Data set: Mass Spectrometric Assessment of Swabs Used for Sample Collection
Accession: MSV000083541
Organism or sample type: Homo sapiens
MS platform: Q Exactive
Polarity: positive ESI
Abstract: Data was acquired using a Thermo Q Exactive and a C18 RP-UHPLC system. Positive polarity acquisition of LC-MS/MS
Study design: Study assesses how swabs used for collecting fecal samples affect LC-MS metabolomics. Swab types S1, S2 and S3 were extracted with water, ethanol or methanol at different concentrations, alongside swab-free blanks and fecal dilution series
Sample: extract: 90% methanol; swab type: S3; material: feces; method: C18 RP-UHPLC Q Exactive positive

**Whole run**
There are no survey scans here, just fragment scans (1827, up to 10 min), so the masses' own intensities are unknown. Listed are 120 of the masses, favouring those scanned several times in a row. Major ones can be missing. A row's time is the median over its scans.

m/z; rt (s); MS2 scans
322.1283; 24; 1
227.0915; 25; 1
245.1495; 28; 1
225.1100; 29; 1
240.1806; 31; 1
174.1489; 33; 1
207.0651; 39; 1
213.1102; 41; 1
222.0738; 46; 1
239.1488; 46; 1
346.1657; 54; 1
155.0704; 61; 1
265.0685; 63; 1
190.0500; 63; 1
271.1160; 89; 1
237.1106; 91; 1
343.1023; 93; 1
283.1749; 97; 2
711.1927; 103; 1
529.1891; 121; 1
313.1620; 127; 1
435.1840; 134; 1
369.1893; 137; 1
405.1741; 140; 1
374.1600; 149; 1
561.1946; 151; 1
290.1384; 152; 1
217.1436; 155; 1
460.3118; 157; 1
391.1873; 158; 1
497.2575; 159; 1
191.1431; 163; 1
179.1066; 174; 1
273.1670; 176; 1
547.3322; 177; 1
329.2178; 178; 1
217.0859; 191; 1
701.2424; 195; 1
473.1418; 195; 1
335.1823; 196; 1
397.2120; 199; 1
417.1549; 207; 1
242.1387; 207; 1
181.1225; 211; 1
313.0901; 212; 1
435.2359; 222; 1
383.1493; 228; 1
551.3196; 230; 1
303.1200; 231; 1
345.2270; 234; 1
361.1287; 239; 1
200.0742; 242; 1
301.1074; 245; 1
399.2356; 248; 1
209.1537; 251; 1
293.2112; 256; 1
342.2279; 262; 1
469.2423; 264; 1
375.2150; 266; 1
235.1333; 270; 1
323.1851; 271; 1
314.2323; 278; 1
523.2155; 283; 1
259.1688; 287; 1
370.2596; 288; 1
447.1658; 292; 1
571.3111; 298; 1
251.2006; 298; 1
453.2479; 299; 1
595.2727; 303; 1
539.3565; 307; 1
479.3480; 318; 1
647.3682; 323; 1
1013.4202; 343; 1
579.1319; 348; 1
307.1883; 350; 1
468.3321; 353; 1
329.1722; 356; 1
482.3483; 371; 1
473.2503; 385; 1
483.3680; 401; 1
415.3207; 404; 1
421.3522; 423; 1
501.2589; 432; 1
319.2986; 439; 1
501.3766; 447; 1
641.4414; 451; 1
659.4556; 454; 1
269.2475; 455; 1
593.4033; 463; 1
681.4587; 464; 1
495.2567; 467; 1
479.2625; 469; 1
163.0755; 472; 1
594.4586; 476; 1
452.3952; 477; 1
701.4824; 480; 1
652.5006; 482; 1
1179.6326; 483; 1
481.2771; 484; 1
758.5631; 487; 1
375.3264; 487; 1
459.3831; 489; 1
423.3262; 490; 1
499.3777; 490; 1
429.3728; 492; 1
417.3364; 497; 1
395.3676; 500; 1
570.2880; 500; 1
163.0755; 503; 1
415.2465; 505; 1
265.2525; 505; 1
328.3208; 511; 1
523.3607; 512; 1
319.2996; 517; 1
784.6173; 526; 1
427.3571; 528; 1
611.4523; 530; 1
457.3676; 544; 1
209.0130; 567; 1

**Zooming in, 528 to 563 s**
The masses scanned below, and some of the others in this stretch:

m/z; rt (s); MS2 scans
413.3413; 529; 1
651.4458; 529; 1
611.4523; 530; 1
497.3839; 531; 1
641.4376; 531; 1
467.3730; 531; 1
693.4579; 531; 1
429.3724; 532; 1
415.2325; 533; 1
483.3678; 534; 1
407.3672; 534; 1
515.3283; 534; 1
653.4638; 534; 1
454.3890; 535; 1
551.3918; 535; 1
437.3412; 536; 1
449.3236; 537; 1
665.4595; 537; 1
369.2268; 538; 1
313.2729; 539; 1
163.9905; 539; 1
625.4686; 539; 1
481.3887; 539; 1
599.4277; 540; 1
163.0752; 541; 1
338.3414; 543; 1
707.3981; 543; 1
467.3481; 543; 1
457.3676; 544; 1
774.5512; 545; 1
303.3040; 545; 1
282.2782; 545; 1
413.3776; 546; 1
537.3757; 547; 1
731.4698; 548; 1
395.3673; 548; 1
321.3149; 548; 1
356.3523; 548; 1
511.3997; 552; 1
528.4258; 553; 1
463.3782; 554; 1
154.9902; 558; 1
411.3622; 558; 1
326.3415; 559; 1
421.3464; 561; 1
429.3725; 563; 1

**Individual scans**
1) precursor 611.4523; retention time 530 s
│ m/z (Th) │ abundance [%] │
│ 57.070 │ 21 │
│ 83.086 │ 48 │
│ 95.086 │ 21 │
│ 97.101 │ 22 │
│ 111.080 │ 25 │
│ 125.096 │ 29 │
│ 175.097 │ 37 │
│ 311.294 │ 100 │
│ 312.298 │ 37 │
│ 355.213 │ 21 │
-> Formula candidates: C35H63O8+ 0.75. The first would be C35H62O8 as [M+H]+. Under C35H63O8+: assigned product ions: 355.213 C19H31O6+, 311.294 C20H39O2+, 175.097 C8H15O4+, 111.080 C7H11O+, 97.101 C7H13+, 95.086 C7H11+, 83.086 C6H11+, 57.070 C4H9+.

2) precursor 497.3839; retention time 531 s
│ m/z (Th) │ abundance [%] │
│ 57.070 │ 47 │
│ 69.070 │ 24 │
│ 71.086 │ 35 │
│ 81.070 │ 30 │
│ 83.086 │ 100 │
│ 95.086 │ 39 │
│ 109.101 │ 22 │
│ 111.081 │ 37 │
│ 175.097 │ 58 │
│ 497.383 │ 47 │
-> Ion formula probably C29H53O6+.
Fragment ions: 497.383 C29H53O6+ (precursor); 175.097 C8H15O4+; 111.081 C7H11O+; 109.101 C8H13+; 95.086 C7H11+; 83.086 C6H11+; 81.070 C6H9+; 71.086 C5H11+; 69.070 C5H9+; 57.070 C4H9+

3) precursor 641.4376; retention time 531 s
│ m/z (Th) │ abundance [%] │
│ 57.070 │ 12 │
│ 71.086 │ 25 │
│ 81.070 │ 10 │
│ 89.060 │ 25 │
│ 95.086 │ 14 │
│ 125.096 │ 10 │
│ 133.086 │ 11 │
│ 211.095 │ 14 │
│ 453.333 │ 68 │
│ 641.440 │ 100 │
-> Formula candidates: C34H61N2O9+ 0.23. By mass alone: 95.086 C7H11+, 89.060 C4H9O2+, 81.070 C6H9+, 71.086 C5H11+, 57.070 C4H9+.

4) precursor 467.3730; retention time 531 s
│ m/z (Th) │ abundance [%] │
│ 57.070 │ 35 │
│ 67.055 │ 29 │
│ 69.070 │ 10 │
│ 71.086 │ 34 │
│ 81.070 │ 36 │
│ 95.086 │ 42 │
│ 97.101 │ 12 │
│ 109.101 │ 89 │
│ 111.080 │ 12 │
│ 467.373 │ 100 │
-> Ion formula probably C28H51O5+.
Fragment ions: 467.373 C28H51O5+ (precursor); 111.080 C7H11O+; 109.101 C8H13+; 97.101 C7H13+; 95.086 C7H11+; 81.070 C6H9+; 71.086 C5H11+; 69.070 C5H9+; 67.055 C5H7+; 57.070 C4H9+

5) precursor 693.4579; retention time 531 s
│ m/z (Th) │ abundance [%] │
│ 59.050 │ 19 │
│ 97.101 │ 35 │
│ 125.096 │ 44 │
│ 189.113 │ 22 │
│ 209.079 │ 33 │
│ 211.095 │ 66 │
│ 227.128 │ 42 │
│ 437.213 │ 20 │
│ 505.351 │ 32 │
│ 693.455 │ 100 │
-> Ion formula probably C37H66NaO10+.
Fragment ions: 693.455 C37H66NaO10+ (precursor); 227.128 C12H19O4+; 211.095 C9H16NaO4+; 209.079 C9H14NaO4+; 189.113 C9H17O4+; 97.101 C7H13+; 59.050 C3H7O+

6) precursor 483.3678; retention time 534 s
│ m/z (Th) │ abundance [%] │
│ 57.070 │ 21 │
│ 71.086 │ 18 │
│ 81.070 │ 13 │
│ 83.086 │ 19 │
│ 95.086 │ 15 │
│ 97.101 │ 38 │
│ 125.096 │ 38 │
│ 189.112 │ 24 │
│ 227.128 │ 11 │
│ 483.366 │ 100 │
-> Ion formula probably C28H51O6+. A better scan would help confirm this.
Fragment ions: 483.366 C28H51O6+ (precursor); 227.128 C12H19O4+; 189.112 C9H17O4+; 97.101 C7H13+; 95.086 C7H11+; 83.086 C6H11+; 81.070 C6H9+; 71.086 C5H11+; 57.070 C4H9+

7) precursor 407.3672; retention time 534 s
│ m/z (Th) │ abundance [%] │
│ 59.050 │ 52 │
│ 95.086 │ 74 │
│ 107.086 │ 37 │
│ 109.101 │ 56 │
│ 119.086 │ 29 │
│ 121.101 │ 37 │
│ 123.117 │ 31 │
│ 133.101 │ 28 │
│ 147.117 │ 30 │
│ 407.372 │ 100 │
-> By mass alone: 147.117 C11H15+, 123.117 C9H15+, 119.086 C9H11+, 109.101 C8H13+, 107.086 C8H11+, 95.086 C7H11+, 59.050 C3H7O+.

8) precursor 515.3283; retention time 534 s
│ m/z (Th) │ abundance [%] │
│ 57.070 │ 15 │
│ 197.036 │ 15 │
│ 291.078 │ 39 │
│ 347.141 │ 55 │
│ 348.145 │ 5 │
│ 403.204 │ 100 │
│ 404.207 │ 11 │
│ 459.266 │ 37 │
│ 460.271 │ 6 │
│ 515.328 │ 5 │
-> Ion C31H48O4P+, likely [M+H]+ of C31H47O4P; structure open.
Fragment ions: 515.328 C31H48O4P+ (precursor); 459.266 C27H40O4P+ loss of C4H8; 403.204 C23H32O4P+ loss of C8H16; 347.141 C19H24O4P+ loss of C12H24; 291.078 C15H16O4P+; 197.036 C9H10O3P+; 57.070 C4H9+

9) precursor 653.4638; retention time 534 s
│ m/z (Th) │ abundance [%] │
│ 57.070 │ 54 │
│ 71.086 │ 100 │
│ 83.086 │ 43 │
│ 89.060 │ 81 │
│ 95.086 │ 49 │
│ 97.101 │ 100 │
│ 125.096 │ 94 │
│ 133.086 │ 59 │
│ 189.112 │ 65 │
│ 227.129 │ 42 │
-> Ion formula probably C37H65O9+.
Fragment ions: 227.129 C12H19O4+; 189.112 C9H17O4+; 97.101 C7H13+; 95.086 C7H11+; 83.086 C6H11+; 71.086 C5H11+; 57.070 C4H9+

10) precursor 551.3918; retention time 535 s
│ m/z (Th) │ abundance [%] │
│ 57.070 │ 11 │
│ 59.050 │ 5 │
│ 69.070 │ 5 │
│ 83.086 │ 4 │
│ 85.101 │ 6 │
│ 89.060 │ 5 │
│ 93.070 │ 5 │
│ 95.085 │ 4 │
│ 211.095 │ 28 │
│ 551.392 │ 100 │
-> Ion formula probably C30H56NaO7+.
Fragment ions: 551.392 C30H56NaO7+ (precursor); 211.095 C9H16NaO4+; 95.085 C7H11+; 93.070 C7H9+; 85.101 C6H13+; 83.086 C6H11+; 69.070 C5H9+; 59.050 C3H7O+; 57.070 C4H9+

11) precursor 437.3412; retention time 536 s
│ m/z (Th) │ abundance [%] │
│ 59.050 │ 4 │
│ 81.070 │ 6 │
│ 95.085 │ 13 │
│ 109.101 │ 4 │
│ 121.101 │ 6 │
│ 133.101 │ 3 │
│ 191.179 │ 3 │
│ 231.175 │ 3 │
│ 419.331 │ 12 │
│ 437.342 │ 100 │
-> Ion formula probably C30H45O2+. A better scan would help confirm this.
Fragment ions: 437.342 C30H45O2+ (precursor); 419.331 C30H43O+ loss of H2O; 231.175 C16H23O+; 191.179 C14H23+; 109.101 C8H13+; 95.085 C7H11+; 81.070 C6H9+; 59.050 C3H7O+

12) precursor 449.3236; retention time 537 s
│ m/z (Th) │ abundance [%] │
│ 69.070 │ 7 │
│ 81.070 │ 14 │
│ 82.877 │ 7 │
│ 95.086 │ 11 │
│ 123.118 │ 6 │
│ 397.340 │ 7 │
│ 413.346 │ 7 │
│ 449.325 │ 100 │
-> Ion formula probably C25H46NaO5+.
Fragment ions: 449.325 C25H46NaO5+ (precursor); 123.118 C9H15+; 95.086 C7H11+; 81.070 C6H9+; 69.070 C5H9+

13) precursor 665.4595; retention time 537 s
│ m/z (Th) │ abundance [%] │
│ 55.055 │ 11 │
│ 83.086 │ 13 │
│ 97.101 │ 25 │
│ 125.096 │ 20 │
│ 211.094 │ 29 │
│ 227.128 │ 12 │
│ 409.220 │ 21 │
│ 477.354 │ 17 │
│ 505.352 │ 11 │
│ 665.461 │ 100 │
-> Ion formula probably C36H66NaO9+.
Fragment ions: 665.461 C36H66NaO9+ (precursor); 505.352 C28H50NaO6+ loss of C8H16O3; 477.354 C27H50NaO5+ loss of C9H16O4; 409.220 C20H34NaO7+; 227.128 C12H19O4+; 211.094 C9H16NaO4+; 97.101 C7H13+; 83.086 C6H11+; 55.055 C4H7+

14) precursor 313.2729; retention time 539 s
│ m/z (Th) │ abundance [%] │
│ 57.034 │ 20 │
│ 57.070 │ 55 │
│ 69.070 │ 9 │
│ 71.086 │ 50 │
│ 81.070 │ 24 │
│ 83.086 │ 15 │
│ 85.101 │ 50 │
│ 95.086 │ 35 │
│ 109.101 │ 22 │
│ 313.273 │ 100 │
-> [M+H-H2O]+ of MG 16:0, C19H38O4.
Fragment ions: 313.273 C19H37O3+ (precursor); 109.101 C8H13+; 95.086 C7H11+; 85.101 C6H13+; 83.086 C6H11+; 81.070 C6H9+; 71.086 C5H11+; 69.070 C5H9+; 57.070 C4H9+; 57.034 C3H5O+

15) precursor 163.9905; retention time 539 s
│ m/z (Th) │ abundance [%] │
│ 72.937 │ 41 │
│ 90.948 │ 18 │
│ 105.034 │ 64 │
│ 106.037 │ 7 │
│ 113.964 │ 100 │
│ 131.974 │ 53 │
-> Reads as inorganic or metal-containing ion.

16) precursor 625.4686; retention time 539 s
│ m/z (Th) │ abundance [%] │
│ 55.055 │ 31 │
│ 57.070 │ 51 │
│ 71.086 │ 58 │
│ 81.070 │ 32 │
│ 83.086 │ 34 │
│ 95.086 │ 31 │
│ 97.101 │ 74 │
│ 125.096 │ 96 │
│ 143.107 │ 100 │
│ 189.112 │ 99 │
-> Formula candidates: C36H65O8+ 0.52. The first would be C36H64O8 as [M+H]+. Under C36H65O8+: peaks explained: 189.112 C9H17O4+, 143.107 C8H15O2+, 97.101 C7H13+, 95.086 C7H11+, 83.086 C6H11+, 81.070 C6H9+, 71.086 C5H11+, 57.070 C4H9+, 55.055 C4H7+.

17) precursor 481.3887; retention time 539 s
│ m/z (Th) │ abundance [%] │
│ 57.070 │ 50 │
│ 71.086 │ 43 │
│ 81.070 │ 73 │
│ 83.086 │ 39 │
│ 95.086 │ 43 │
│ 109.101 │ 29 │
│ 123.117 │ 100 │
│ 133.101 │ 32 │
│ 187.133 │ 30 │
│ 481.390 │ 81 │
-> Ion formula probably C29H53O5+.
Fragment ions: 481.390 C29H53O5+ (precursor); 187.133 C10H19O3+; 123.117 C9H15+; 109.101 C8H13+; 95.086 C7H11+; 83.086 C6H11+; 81.070 C6H9+; 71.086 C5H11+; 57.070 C4H9+

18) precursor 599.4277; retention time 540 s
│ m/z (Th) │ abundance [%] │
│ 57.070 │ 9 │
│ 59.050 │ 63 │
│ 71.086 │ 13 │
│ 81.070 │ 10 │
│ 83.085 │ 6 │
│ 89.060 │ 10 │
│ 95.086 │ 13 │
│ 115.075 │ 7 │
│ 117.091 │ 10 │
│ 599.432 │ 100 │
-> Formula candidates: C30H64O9P+ 0.50; C35H60NaO6+ 0.12; C37H59O6+ 0.09. By mass alone: 117.091 C6H13O2+, 115.075 C6H11O2+, 95.086 C7H11+, 89.060 C4H9O2+, 83.085 C6H11+, 81.070 C6H9+, 71.086 C5H11+, 59.050 C3H7O+, 57.070 C4H9+.

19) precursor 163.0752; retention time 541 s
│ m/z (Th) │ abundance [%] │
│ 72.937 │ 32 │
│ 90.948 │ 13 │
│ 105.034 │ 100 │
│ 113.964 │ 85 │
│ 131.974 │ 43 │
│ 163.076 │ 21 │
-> Ion formula C10H11O2+; adduct and structure open. Much of the strong signal is not assigned to this ion.

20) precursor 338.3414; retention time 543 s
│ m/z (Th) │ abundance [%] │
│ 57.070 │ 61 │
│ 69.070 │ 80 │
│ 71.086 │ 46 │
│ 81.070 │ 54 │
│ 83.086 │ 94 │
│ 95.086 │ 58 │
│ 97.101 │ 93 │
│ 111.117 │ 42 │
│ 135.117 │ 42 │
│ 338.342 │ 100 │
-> Ion C22H44NO+, likely [M+H]+ of C22H43NO; structure open.
Fragment ions: 338.342 C22H44NO+ (precursor); 135.117 C10H15+; 111.117 C8H15+; 97.101 C7H13+; 95.086 C7H11+; 83.086 C6H11+; 81.070 C6H9+; 71.086 C5H11+; 69.070 C5H9+; 57.070 C4H9+

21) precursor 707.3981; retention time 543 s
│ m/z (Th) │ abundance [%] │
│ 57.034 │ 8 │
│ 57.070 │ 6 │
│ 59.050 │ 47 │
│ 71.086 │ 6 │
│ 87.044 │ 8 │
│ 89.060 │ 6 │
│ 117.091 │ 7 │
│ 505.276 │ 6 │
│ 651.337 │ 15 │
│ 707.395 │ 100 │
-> Formula candidates: C31H64O15P+ 0.69; C36H60NaO12+ 0.26. The first would be C31H63O15P as [M+H]+. Under C31H64O15P+: assigned product ions: 651.337 C27H56O15P+, 505.276 C21H46O11P+, 117.091 C6H13O2+, 89.060 C4H9O2+, 87.044 C4H7O2+, 71.086 C5H11+, 59.050 C3H7O+, 57.070 C4H9+, 57.034 C3H5O+. Precursor loses C4H8 to 651.337.

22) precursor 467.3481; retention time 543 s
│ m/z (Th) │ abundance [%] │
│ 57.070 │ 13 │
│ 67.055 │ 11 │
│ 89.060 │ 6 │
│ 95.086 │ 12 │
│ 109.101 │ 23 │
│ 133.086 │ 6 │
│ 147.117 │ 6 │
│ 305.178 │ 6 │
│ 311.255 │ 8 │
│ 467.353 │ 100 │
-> By mass alone: 147.117 C11H15+, 109.101 C8H13+, 95.086 C7H11+, 89.060 C4H9O2+, 67.055 C5H7+, 57.070 C4H9+.

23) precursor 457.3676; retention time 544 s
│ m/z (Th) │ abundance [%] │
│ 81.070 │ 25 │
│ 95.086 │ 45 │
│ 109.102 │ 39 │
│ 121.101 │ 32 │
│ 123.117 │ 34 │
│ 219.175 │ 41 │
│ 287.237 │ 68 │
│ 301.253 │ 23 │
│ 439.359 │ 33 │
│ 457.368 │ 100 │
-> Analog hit: 11-oxo-alpha-amyrin | CC1CCC2(C)CCC3(C)C(=CC(=O)C4C5(C)CCC(O)C(C)(C)C5CCC43C)C2C1C | [M+H]+ | delta +15.9949 | +O. Likely C30H48O3, observed as [M+H]+. Treat the relationship as a lead only.
Fragment ions: 457.368 C30H49O3+ (precursor); 439.359 C30H47O2+ loss of H2O; 287.237 C20H31O+ loss of C10H18O2; 123.117 C9H15+; 109.102 C8H13+; 95.086 C7H11+; 81.070 C6H9+

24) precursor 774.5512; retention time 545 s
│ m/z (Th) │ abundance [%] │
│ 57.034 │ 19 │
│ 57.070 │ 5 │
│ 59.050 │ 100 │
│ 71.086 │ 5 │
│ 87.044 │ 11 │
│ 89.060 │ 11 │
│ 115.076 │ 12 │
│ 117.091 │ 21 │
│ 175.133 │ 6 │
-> By mass alone: 117.091 C6H13O2+, 115.076 C6H11O2+, 89.060 C4H9O2+, 87.044 C4H7O2+, 71.086 C5H11+, 59.050 C3H7O+, 57.034 C3H5O+.

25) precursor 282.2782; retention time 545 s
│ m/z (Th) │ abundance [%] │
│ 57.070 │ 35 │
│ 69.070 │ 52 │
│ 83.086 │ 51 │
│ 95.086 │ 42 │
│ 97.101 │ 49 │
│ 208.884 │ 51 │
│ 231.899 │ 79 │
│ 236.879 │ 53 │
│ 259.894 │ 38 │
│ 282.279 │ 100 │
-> Ion formula probably C18H36NO+.
Fragment ions: 282.279 C18H36NO+ (precursor); 97.101 C7H13+ loss of C11H23NO; 95.086 C7H11+ loss of C11H25NO; 83.086 C6H11+ loss of C12H25NO; 69.070 C5H9+; 57.070 C4H9+

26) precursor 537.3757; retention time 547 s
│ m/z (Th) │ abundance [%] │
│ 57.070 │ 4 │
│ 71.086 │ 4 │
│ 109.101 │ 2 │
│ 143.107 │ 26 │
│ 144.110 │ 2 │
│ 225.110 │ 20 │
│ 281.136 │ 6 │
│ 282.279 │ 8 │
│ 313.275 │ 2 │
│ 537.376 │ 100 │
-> By mass alone: 143.107 C8H15O2+, 109.101 C8H13+, 71.086 C5H11+, 57.070 C4H9+.

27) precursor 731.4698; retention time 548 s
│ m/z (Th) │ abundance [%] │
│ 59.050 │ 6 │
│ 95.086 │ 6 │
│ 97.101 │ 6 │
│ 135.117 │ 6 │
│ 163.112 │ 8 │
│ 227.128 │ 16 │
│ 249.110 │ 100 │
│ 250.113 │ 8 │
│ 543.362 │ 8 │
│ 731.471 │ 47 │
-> By mass alone: 135.117 C10H15+, 97.101 C7H13+, 95.086 C7H11+, 59.050 C3H7O+.

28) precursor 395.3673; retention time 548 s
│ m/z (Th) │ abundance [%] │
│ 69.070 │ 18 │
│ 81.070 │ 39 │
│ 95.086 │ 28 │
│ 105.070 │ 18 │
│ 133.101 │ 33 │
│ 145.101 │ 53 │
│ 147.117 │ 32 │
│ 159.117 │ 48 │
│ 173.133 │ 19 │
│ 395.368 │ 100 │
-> Ion C29H47+, likely [M+H-2H2O]+ of C29H50O2; structure open. Likely class: Steroids and steroid derivatives.
Fragment ions: 395.368 C29H47+ (precursor); 173.133 C13H17+; 159.117 C12H15+; 147.117 C11H15+; 145.101 C11H13+; 105.070 C8H9+; 95.086 C7H11+; 81.070 C6H9+; 69.070 C5H9+

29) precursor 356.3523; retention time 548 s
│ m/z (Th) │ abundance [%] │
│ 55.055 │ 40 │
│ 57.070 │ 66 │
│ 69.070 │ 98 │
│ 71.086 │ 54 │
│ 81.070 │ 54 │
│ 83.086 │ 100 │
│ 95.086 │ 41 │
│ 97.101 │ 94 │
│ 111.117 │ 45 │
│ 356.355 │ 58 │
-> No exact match. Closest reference: FA 22:1 ([M+H]+ 339.3258), shifted by +17.0265 (+H3N). That gives C22H46NO2+. Most simply ammonia added, most simply the ammonium adduct of the same compound, position undetermined. The scaffold is a hypothesis.
Fragment ions: 356.355 C22H46NO2+ (precursor); 111.117 C8H15+; 97.101 C7H13+; 95.086 C7H11+; 83.086 C6H11+; 81.070 C6H9+; 71.086 C5H11+; 69.070 C5H9+; 57.070 C4H9+; 55.055 C4H7+

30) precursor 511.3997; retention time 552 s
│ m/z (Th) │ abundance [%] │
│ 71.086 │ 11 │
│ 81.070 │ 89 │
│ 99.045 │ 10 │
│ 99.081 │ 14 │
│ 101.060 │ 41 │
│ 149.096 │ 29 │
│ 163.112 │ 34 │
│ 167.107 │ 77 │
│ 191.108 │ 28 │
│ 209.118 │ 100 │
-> Ion formula probably C30H55O6+.
Fragment ions: 209.118 C12H17O3+; 191.108 C12H15O2+; 167.107 C10H15O2+; 163.112 C11H15O+; 149.096 C10H13O+; 101.060 C5H9O2+; 99.081 C6H11O+; 99.045 C5H7O2+; 81.070 C6H9+; 71.086 C5H11+

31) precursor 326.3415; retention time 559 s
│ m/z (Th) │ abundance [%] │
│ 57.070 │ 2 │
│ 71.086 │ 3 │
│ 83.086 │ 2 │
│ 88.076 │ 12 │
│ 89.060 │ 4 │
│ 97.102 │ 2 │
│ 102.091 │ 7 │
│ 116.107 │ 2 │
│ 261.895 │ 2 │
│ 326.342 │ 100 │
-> Ion C21H44NO+, likely [M+H]+ of C21H43NO; structure open.
Ranked candidates for C21H43NO [M+H]+: henicosanamide, CCCCCCCCCCCCCCCCCCCCC(N)=O: 34%; other: 66%
Fragment ions: 326.342 C21H44NO+ (precursor); 116.107 C6H14NO+; 102.091 C5H12NO+; 97.102 C7H13+; 88.076 C4H10NO+; 83.086 C6H11+; 71.086 C5H11+; 57.070 C4H9+

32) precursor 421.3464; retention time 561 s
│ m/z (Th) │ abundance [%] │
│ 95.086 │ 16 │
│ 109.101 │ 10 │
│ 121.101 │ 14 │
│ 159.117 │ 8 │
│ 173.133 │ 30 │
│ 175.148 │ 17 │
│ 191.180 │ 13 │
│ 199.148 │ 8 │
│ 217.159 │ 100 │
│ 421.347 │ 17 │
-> Ion formula C30H45O+; adduct and structure open.
Fragment ions: 421.347 C30H45O+ (precursor); 217.159 C15H21O+; 199.148 C15H19+; 191.180 C14H23+; 175.148 C13H19+; 173.133 C13H17+; 159.117 C12H15+; 109.101 C8H13+; 95.086 C7H11+

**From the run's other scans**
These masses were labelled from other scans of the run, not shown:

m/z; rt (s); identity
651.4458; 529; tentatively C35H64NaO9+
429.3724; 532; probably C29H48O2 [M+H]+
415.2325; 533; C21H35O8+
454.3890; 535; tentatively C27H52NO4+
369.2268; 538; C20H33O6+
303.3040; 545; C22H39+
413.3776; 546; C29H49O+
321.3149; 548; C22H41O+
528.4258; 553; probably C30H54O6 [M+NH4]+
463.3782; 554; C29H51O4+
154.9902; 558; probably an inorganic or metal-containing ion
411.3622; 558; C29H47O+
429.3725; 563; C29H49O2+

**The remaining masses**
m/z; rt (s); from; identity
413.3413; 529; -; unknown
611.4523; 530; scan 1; unknown
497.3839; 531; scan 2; tentatively C29H53O6+
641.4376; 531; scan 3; unknown
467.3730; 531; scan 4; tentatively C28H51O5+
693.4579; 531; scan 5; tentatively C37H66NaO10+
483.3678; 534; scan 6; tentatively C28H51O6+
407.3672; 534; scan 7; unknown
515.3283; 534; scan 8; probably C31H47O4P [M+H]+
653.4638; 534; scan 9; tentatively C37H65O9+
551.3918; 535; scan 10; tentatively C30H56NaO7+
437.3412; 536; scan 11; tentatively C30H45O2+
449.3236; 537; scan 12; tentatively C25H46NaO5+
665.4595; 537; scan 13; tentatively C36H66NaO9+
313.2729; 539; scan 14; MG 16:0, C19H38O4 [M+H-H2O]+
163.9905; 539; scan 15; probably an inorganic or metal-containing ion
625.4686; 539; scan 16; unknown
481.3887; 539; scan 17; tentatively C29H53O5+
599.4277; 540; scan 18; unknown
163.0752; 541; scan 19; probably C10H11O2+ (the spectrum may be mixed)
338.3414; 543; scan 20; probably C22H43NO [M+H]+
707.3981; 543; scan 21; unknown
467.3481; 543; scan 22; unknown
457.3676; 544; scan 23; probably C30H48O3 [M+H]+
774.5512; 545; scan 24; unknown
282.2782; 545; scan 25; tentatively C18H36NO+
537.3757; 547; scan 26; unknown
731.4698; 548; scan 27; unknown
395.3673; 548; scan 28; probably C29H50O2 [M+H-2H2O]+
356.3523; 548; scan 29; C22H46NO2+
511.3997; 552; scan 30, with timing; probably [M+H]+ of the molecule that gives 528.4258 (C30H54O6)
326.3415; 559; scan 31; probably C21H43NO [M+H]+
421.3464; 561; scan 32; C30H45O+

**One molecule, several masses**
- At 553 s, 2 masses probably come from one molecule, C30H54O6: 528.4258 [M+NH4]+ and 511.3997 [M+H]+.